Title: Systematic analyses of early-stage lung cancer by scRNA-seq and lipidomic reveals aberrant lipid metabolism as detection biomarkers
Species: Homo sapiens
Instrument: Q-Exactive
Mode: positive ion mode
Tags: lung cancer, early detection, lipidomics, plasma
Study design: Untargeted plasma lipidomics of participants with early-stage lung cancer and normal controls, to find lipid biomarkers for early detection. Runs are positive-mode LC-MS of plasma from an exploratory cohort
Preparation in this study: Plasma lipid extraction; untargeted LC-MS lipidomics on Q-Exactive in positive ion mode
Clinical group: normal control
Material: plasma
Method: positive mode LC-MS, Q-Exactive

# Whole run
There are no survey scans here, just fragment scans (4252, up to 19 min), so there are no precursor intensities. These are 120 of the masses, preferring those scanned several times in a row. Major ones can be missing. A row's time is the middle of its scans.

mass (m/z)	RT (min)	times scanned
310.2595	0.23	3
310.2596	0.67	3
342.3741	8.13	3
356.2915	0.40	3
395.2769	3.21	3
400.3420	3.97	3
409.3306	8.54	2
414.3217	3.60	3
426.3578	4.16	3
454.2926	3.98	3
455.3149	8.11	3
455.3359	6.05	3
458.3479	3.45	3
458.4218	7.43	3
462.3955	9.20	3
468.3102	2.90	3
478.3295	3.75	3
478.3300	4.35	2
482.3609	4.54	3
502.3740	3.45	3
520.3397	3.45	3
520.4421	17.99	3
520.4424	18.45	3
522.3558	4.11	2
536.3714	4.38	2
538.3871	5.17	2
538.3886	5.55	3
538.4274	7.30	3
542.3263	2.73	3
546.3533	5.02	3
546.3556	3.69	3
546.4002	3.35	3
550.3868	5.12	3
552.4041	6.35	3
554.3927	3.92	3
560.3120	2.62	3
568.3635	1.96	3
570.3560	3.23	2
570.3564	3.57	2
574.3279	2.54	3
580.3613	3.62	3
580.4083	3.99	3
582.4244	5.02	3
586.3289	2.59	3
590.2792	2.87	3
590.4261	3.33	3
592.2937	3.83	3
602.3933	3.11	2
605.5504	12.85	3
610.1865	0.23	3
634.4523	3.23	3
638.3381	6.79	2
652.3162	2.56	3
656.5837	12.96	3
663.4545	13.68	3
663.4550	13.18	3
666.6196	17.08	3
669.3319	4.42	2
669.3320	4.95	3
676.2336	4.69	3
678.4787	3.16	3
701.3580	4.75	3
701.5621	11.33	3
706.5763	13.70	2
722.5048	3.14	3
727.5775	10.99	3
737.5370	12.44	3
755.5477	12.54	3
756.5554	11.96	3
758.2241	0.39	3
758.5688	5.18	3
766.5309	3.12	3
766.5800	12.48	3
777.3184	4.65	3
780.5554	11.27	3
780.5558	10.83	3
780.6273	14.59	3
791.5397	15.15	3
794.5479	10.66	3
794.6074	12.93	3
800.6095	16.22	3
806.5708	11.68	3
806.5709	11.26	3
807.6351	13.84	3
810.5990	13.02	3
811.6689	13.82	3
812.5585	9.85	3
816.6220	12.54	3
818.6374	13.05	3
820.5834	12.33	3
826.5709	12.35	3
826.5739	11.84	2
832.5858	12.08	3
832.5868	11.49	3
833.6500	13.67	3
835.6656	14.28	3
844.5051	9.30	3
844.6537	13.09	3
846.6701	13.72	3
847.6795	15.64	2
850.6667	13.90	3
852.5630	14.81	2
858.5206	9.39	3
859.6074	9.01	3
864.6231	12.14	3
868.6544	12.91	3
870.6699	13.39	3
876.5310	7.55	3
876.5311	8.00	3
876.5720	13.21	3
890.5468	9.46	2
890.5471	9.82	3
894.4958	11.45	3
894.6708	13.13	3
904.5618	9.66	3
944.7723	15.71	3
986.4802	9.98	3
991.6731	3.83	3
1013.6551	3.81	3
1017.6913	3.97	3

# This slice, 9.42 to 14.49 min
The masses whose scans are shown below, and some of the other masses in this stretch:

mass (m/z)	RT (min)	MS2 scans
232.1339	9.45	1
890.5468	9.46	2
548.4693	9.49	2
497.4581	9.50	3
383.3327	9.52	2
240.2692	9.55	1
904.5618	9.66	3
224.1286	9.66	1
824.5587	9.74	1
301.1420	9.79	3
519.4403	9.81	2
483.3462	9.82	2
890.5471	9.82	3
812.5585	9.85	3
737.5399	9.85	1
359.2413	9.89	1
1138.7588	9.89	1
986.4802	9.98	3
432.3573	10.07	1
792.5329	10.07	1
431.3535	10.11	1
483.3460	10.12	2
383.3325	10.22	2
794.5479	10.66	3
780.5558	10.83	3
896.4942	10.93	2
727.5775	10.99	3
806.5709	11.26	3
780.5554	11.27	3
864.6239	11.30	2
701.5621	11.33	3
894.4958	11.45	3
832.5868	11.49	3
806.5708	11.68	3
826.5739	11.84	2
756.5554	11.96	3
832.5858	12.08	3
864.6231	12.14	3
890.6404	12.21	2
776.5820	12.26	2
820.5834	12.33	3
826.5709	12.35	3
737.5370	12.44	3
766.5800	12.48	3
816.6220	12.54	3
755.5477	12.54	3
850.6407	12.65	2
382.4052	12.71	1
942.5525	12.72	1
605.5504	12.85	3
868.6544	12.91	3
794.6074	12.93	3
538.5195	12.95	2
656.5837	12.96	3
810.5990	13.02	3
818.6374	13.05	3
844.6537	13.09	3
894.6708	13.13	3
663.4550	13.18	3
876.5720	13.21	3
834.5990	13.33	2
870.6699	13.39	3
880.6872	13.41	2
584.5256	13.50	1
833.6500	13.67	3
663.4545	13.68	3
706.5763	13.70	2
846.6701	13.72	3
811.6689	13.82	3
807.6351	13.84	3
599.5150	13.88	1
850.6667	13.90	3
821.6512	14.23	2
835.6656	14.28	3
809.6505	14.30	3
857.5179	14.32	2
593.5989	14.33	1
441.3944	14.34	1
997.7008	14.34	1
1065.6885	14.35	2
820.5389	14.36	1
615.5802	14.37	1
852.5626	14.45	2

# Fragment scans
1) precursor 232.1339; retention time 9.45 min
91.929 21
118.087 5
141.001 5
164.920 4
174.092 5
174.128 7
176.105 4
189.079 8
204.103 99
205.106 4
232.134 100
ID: Ion C14H18NO2+, likely [M+H]+ of C14H17NO2; structure open. (p = 0.78).
Peaks:
- 232.134: precursor
- 204.103: C12H14NO2+ (C2H4 lost)
- 174.128: C12H16N+ (C2H2O2 lost)
- 174.092: C11H12NO+ (C3H6O lost)
- 118.087: C5H12NO2+

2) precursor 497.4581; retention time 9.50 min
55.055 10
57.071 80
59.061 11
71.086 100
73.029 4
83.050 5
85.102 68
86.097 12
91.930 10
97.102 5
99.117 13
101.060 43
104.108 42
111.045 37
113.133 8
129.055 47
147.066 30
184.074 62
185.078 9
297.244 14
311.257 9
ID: Low-mass fragments fit 113.133 C8H17+, 104.108 C5H14NO+, 99.117 C7H15+, 86.097 C5H12N+, 85.102 C6H13+, 71.086 C5H11+, 59.061 C2H7N2+, 57.071 C4H9+, 55.055 C4H7+. Often a marker: 104.108 (choline); isomers are possible.

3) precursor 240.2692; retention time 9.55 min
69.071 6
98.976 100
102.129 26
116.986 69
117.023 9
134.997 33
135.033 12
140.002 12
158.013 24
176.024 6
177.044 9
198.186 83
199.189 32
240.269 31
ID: The ion is C16H34N+. A better scan would help confirm this. Much of the strong signal is not assigned to this ion.

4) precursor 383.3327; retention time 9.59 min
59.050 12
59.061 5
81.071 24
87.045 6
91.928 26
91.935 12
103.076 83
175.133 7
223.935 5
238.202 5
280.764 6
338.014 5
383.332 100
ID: Low-mass fragments fit 87.045 C4H7O2+, 81.071 C6H9+, 59.061 C2H7N2+, 59.050 C3H7O+.

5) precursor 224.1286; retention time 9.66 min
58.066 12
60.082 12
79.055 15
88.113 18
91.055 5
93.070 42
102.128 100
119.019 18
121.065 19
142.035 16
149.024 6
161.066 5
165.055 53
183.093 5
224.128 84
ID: The ion is C12H18NO3+. (p = 1.00).
Peaks:
- 224.128: precursor
- 165.055: C9H9O3+ (C3H9N lost)
- 121.065: C8H9O+
- 93.070: C7H9+
- 91.055: C7H7+
- 88.113: C5H14N+
- 79.055: C6H7+
- 60.082: C3H10N+
- 58.066: C3H8N+

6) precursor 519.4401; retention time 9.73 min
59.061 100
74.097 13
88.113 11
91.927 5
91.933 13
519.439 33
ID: The ion is C31H60NaO4+. Another ion of the same compound would help confirm this. Much of the strong signal is not assigned to this ion.

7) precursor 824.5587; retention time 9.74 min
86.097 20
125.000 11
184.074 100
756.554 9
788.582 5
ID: Likely the lipid PC 36:2 (C44H84NO8P, [M+K]+). Another ion of the same compound would help confirm this. (p = 0.71).
Peaks:
- 86.097: C5H12N+

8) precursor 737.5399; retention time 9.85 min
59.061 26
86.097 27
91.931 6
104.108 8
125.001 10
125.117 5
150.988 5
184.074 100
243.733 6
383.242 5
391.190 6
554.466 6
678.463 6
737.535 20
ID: Low-mass fragments fit 104.108 C5H14NO+, 86.097 C5H12N+, 59.061 C2H7N2+.

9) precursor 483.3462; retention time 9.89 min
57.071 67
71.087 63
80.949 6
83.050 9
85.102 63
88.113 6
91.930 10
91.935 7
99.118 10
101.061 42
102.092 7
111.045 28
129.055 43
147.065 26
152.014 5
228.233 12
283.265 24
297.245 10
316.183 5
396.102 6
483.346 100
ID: Tentatively 2-O-(8-methylnonyl) 1-O-undecyl benzene-1,2-dicarboxylate, CCCCCCCCCCCOC(=O)c1ccccc1C(=O)OCCCCCCCC(C)C or a related isomer (C29H48O4, [M+Na]+). Another ion of the same compound would help confirm this. (p = 0.51).
Peaks:
- 483.346: precursor
- 297.245: C18H33O3+
- 283.265: C18H35O2+
- 147.065: C6H11O4+
- 129.055: C6H9O3+
- 111.045: C6H7O2+
- 101.061: C5H9O2+
- 99.118: C7H15+
- 85.102: C6H13+
- 83.050: C5H7O+
- 71.087: C5H11+
- 57.071: C4H9+

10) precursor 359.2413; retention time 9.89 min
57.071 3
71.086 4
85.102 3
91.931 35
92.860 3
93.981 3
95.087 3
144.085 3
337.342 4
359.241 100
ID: The ion is C17H36NaO6+. Another ion of the same compound would help confirm this.

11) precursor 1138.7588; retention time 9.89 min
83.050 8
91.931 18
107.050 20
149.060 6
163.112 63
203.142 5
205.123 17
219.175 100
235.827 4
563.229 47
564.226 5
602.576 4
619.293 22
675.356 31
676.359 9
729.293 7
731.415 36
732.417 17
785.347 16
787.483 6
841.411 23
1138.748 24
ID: Tentative composition C69H104NO12+. (p = 0.69).
Structure candidates for C69H100O12 [M+NH4]+, most likely first:
- 0.23 CC(C)(C)c1cc(CCC(=O)OCC(COC(=O)CCc2cc(C(C)(C)C)c(O)c(C(C)(C)C)c2)(COC(=O)CCc2cc(C(C)(C)C)c(O)c(C(C)(C)C)c2)COC(=O)CCc2cc(C(C)(C)C)c(O)c(C(C)(C)C)c2)ccc1O
- 0.08 CC(C)(C)c1cc(CCC(=O)OC(OC(=O)CCc2cc(C(C)(C)C)c(O)c(C(C)(C)C)c2)(OC(=O)CCc2cc(C(C)(C)C)c(O)c(C(C)(C)C)c2)OC(=O)CCc2cc(C(C)(C)C)c(O)c(C(C)(C)C)c2)cc(C(C)(C)C)c1O
- 0.69 none of these
Peaks:
- 787.483: C48H67O9+
- 731.415: C44H59O9+
- 729.293: C41H45O12+
- 675.356: C40H51O9+
- 219.175: C15H23O+
- 205.123: C13H17O2+
- 163.112: C11H15O+
- 149.060: C9H9O2+
- 107.050: C7H7O+
- 83.050: C5H7O+

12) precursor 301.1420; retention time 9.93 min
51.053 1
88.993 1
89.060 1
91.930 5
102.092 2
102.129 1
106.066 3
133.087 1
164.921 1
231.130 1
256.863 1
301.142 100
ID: Low-mass fragments fit 106.066 C7H8N+, 102.129 C6H16N+, 89.060 C4H9O2+. Often a marker: 89.060 (polyethylene glycol unit); isomers are possible.

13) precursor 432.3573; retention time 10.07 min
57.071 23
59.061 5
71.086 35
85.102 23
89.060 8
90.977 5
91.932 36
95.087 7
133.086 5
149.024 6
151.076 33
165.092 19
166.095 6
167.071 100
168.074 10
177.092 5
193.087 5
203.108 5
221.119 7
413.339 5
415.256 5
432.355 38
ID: Tentative composition C28H47O3+. What was isolated is the M+1 isotope of that ion. (p = 0.52)

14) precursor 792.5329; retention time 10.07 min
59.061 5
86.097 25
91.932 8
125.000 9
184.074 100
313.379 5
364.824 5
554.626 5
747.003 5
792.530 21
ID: Low-mass fragments fit 86.097 C5H12N+, 59.061 C2H7N2+.

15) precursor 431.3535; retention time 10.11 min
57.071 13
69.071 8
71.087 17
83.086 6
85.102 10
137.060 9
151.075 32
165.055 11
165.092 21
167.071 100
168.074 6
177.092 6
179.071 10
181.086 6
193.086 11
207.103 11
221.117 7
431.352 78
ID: Ion C28H47O3+, likely [M+H]+ of C28H46O3; structure open. (p = 0.74).
Structure candidates for C28H46O3 [M+H]+, most likely first:
- 0.25 CC(=CCC1=C(O)C(C)=C(C)C(=O)C1=O)CCCC(C)CCCC(C)CCCC(C)C
- 0.19 CC1=C(C)C2=C(CCC(C)(CCCC(C)CCCC(C)CCCC(C)C)O2)C(=O)C1=O
- 0.03 2-hexadecyl-2,7,8-trimethyl-3,4-dihydrochromene-5,6-dione, CCCCCCCCCCCCCCCCC1(C)CCC2=C(O1)C(C)=C(C)C(=O)C2=O
- 0.53 none of these
Peaks:
- 431.352: precursor
- 221.117: C13H17O3+
- 207.103: C12H15O3+
- 193.086: C11H13O3+
- 181.086: C10H13O3+
- 179.071: C10H11O3+
- 177.092: C11H13O2+
- 167.071: C9H11O3+
- 165.092: C10H13O2+
- 165.055: C9H9O3+
- 151.075: C9H11O2+
- 137.060: C8H9O2+
- 85.102: C6H13+
- 83.086: C6H11+
- 71.087: C5H11+
- 69.071: C5H9+
- 57.071: C4H9+

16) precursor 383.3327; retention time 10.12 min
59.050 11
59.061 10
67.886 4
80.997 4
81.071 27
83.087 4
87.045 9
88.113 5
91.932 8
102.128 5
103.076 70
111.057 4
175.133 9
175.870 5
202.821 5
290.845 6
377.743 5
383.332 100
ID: Low-mass fragments fit 111.057 C5H7N2O+, 102.128 C6H16N+, 88.113 C5H14N+, 87.045 C4H7O2+, 83.087 C6H11+, 81.071 C6H9+, 59.061 C2H7N2+, 59.050 C3H7O+.

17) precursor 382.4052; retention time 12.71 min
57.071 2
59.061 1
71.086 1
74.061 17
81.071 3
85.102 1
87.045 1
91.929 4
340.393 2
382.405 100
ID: Tentative composition C25H52NO+. (p = 0.81).
Structure candidates for C25H51NO [M+H]+, most likely first:
- 0.36 N-docosylpropanamide, CCCCCCCCCCCCCCCCCCCCCCNC(=O)CC
- 0.64 none of these
Peaks:
- 382.405: precursor
- 340.393: C23H50N+ (C2H2O lost)
- 85.102: C6H13+
- 81.071: C6H9+
- 74.061: C3H8NO+
- 71.086: C5H11+
- 57.071: C4H9+

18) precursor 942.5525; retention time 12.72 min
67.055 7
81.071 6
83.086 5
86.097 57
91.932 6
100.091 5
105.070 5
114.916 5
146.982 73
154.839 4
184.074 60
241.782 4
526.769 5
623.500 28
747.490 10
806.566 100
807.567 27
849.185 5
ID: Low-mass fragments fit 105.070 C8H9+, 86.097 C5H12N+, 83.086 C6H11+, 81.071 C6H9+, 67.055 C5H7+.

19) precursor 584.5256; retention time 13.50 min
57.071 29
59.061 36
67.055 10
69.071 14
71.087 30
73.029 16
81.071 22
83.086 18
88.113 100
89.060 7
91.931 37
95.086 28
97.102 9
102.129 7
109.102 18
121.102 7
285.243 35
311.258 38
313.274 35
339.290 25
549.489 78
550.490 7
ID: The ion is C35H70NO5+. (p = 1.00).
Peaks:
- 549.489: C35H65O4+ (H2O + NH3 lost)
- 339.290: C21H39O3+
- 313.274: C19H37O3+
- 311.258: C19H35O3+
- 285.243: C17H33O3+
- 121.102: C9H13+
- 109.102: C8H13+
- 97.102: C7H13+
- 95.086: C7H11+
- 83.086: C6H11+
- 81.071: C6H9+
- 73.029: C3H5O2+
- 71.087: C5H11+
- 69.071: C5H9+
- 67.055: C5H7+
- 57.071: C4H9+

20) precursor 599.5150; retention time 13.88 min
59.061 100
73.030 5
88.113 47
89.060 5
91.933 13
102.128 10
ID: Low-mass fragments fit 102.128 C6H16N+, 89.060 C4H9O2+, 88.113 C5H14N+, 59.061 C2H7N2+. Ranked ion formulas (unconfirmed): C38H67N2O3+ 0.30.

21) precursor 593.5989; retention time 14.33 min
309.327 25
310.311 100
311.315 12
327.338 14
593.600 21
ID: [M+H]+ of C38H76N2O2; probably CCCCCCCCCCCCCCCCCC(=O)NCCNC(=O)CCCCCCCCCCCCCCCCC or a near isomer. (p = 0.75).
Peaks:
- 593.600: precursor
- 327.338: C20H43N2O+
- 310.311: C20H40NO+
- 309.327: C20H41N2+

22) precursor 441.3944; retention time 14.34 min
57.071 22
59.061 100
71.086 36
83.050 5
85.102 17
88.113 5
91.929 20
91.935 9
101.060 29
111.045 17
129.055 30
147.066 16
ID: Ion C27H53O4+, likely [M+H]+ of C27H52O4; structure open. (p = 0.89).
Structure candidates for C27H52O4 [M+H]+, most likely first:
- 0.14 CCCCCCCCCCCCCOC(=O)CCCCC(=O)OCCCCCCCC (in silico)
- 0.86 none of these
Peaks:
- 147.066: C6H11O4+
- 129.055: C6H9O3+
- 111.045: C6H7O2+
- 101.060: C5H9O2+
- 85.102: C6H13+
- 83.050: C5H7O+
- 71.086: C5H11+
- 57.071: C4H9+

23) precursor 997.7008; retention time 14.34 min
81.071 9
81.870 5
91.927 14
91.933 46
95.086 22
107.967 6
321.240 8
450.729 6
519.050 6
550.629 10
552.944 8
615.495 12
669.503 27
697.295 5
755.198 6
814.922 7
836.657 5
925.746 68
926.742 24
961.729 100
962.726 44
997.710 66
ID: Losses from the precursor: HCl to 961.729. Low-mass fragments fit 95.086 C7H11+, 81.071 C6H9+.

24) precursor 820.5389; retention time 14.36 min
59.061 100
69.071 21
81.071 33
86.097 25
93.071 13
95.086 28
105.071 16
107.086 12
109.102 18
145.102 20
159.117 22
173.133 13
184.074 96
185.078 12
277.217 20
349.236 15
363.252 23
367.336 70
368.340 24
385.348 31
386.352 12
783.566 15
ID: Low-mass fragments fit 145.102 C11H13+, 109.102 C8H13+, 107.086 C8H11+, 105.071 C8H9+, 95.086 C7H11+, 93.071 C7H9+, 86.097 C5H12N+, 81.071 C6H9+, 69.071 C5H9+, 59.061 C2H7N2+.

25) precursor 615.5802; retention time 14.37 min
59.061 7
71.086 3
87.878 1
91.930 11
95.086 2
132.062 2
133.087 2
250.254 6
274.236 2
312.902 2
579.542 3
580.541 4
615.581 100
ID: Elutes with scan 21, and the two masses fit one molecule, C38H76N2O2, as [M+H]+ there and [M+Na]+ here. Going by this scan only: Tentative composition C37H76NO5+. What was isolated is the M+1 isotope of that ion.

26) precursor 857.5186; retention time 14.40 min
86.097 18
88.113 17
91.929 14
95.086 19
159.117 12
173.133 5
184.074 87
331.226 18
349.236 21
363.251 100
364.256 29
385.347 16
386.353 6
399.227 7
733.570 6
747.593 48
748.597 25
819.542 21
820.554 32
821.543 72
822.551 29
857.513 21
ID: Losses from the precursor: HCl to 821.543. Low-mass fragments fit 95.086 C7H11+, 88.113 C5H14N+, 86.097 C5H12N+.

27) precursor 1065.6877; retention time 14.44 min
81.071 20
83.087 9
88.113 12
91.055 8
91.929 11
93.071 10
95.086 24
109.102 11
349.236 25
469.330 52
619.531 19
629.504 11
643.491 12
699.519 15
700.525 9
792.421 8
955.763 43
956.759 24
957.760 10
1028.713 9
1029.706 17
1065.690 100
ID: Low-mass fragments fit 109.102 C8H13+, 95.086 C7H11+, 93.071 C7H9+, 91.055 C7H7+, 88.113 C5H14N+, 83.087 C6H11+, 81.071 C6H9+. Often a marker: 91.055 (benzyl or tropylium); isomers are possible.

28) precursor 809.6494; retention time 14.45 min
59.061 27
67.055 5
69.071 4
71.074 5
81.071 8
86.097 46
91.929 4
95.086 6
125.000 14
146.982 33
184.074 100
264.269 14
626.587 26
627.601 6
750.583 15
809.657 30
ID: Tentative composition C45H91N2NaO6P+. (p = 0.58).
Peaks:
- 809.657: precursor
- 750.583: C42H82NNaO6P+ (C3H9N lost)
- 95.086: C7H11+
- 86.097: C5H12N+
- 81.071: C6H9+
- 69.071: C5H9+
- 67.055: C5H7+
- 59.061: C2H7N2+

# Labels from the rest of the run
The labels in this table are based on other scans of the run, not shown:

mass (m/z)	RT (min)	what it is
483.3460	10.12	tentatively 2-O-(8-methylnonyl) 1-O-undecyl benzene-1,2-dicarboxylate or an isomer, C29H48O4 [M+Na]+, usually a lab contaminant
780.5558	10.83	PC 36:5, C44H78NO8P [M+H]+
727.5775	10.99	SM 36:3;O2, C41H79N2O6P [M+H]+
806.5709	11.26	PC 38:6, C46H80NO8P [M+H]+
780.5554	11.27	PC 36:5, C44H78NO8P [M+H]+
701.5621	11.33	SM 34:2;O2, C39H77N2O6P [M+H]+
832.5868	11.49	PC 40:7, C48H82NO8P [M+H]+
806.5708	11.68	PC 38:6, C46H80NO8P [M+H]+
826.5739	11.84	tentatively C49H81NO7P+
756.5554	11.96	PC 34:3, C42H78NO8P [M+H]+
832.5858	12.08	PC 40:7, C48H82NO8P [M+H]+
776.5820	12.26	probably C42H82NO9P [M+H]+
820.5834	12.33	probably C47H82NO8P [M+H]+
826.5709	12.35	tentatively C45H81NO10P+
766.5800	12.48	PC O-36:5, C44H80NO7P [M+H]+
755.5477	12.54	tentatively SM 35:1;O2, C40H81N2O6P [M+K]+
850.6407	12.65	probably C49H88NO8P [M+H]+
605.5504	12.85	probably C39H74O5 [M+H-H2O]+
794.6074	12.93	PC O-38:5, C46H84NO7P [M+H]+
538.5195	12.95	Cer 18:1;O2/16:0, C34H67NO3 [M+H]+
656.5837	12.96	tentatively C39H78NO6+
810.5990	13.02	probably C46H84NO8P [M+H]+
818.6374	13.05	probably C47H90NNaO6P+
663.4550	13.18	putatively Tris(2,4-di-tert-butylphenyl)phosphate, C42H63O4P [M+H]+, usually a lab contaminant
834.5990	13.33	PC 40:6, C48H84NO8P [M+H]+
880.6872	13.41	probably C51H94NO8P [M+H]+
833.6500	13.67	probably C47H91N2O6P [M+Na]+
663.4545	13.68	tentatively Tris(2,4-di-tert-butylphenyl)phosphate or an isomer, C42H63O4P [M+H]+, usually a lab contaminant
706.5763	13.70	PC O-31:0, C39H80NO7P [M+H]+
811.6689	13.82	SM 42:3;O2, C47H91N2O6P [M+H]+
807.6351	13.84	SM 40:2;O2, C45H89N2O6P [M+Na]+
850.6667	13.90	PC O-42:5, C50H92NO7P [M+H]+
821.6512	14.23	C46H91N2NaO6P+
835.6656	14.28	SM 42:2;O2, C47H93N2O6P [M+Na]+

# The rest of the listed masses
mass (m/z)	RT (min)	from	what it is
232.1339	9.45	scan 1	probably C14H17NO2 [M+H]+
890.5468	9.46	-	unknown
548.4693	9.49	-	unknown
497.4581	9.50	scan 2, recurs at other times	unknown (perhaps background, or a peak's tail)
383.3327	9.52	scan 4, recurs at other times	unknown (perhaps background, or a peak's tail)
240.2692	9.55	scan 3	probably C16H34N+ (the spectrum may be mixed)
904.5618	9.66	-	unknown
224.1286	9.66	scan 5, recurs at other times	C12H18NO3+ (perhaps background, or a peak's tail)
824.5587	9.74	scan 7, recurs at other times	likely PC 36:2, C44H84NO8P [M+K]+ (perhaps background, or a peak's tail)
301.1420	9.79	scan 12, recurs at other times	unknown (perhaps background, or a peak's tail)
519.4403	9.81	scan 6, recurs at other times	probably C31H60NaO4+ (the spectrum may be mixed) (perhaps background, or a peak's tail)
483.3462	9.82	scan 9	tentatively 2-O-(8-methylnonyl) 1-O-undecyl benzene-1,2-dicarboxylate or an isomer, C29H48O4 [M+Na]+, usually a lab contaminant
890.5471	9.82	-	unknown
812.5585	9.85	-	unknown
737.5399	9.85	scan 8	unknown
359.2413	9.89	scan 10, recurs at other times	probably C17H36NaO6+ (perhaps background, or a peak's tail)
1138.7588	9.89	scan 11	tentatively C69H104NO12+
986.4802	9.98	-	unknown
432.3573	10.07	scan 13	perhaps an isotope peak of C28H47O3+
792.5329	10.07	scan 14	unknown
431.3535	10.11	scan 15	probably C28H46O3 [M+H]+
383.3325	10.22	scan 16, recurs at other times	unknown (perhaps background, or a peak's tail)
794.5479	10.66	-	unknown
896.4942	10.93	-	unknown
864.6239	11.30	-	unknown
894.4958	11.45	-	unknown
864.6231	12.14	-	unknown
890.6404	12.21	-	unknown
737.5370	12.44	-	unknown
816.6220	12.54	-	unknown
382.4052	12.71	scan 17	tentatively C25H52NO+
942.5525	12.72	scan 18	unknown
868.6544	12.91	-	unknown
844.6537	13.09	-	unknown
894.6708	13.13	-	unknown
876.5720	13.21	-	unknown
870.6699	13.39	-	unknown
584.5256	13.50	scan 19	C35H70NO5+
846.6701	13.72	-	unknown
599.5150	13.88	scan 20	unknown
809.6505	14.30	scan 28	tentatively C45H91N2NaO6P+
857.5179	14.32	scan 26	unknown
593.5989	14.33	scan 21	likely CCCCCCCCCCCCCCCCCC(=O)NCCNC(=O)CCCCCCCCCCCCCCCCC or an isomer, C38H76N2O2 [M+H]+, usually a lab contaminant
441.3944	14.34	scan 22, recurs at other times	probably C27H52O4 [M+H]+ (perhaps background, or a peak's tail)
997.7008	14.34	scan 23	unknown
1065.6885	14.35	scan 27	unknown
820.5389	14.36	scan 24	unknown
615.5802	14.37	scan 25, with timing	probably [M+Na]+ of the molecule that gives 593.5989 (C38H76N2O2), usually a lab contaminant
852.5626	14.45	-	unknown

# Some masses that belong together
- At 14.33 min, 2 masses probably come from one molecule, likely CCCCCCCCCCCCCCCCCC(=O)NCCNC(=O)CCCCCCCCCCCCCCCCC or an isomer (C38H76N2O2), usually a lab contaminant: 593.5989 [M+H]+ and 615.5802 [M+Na]+.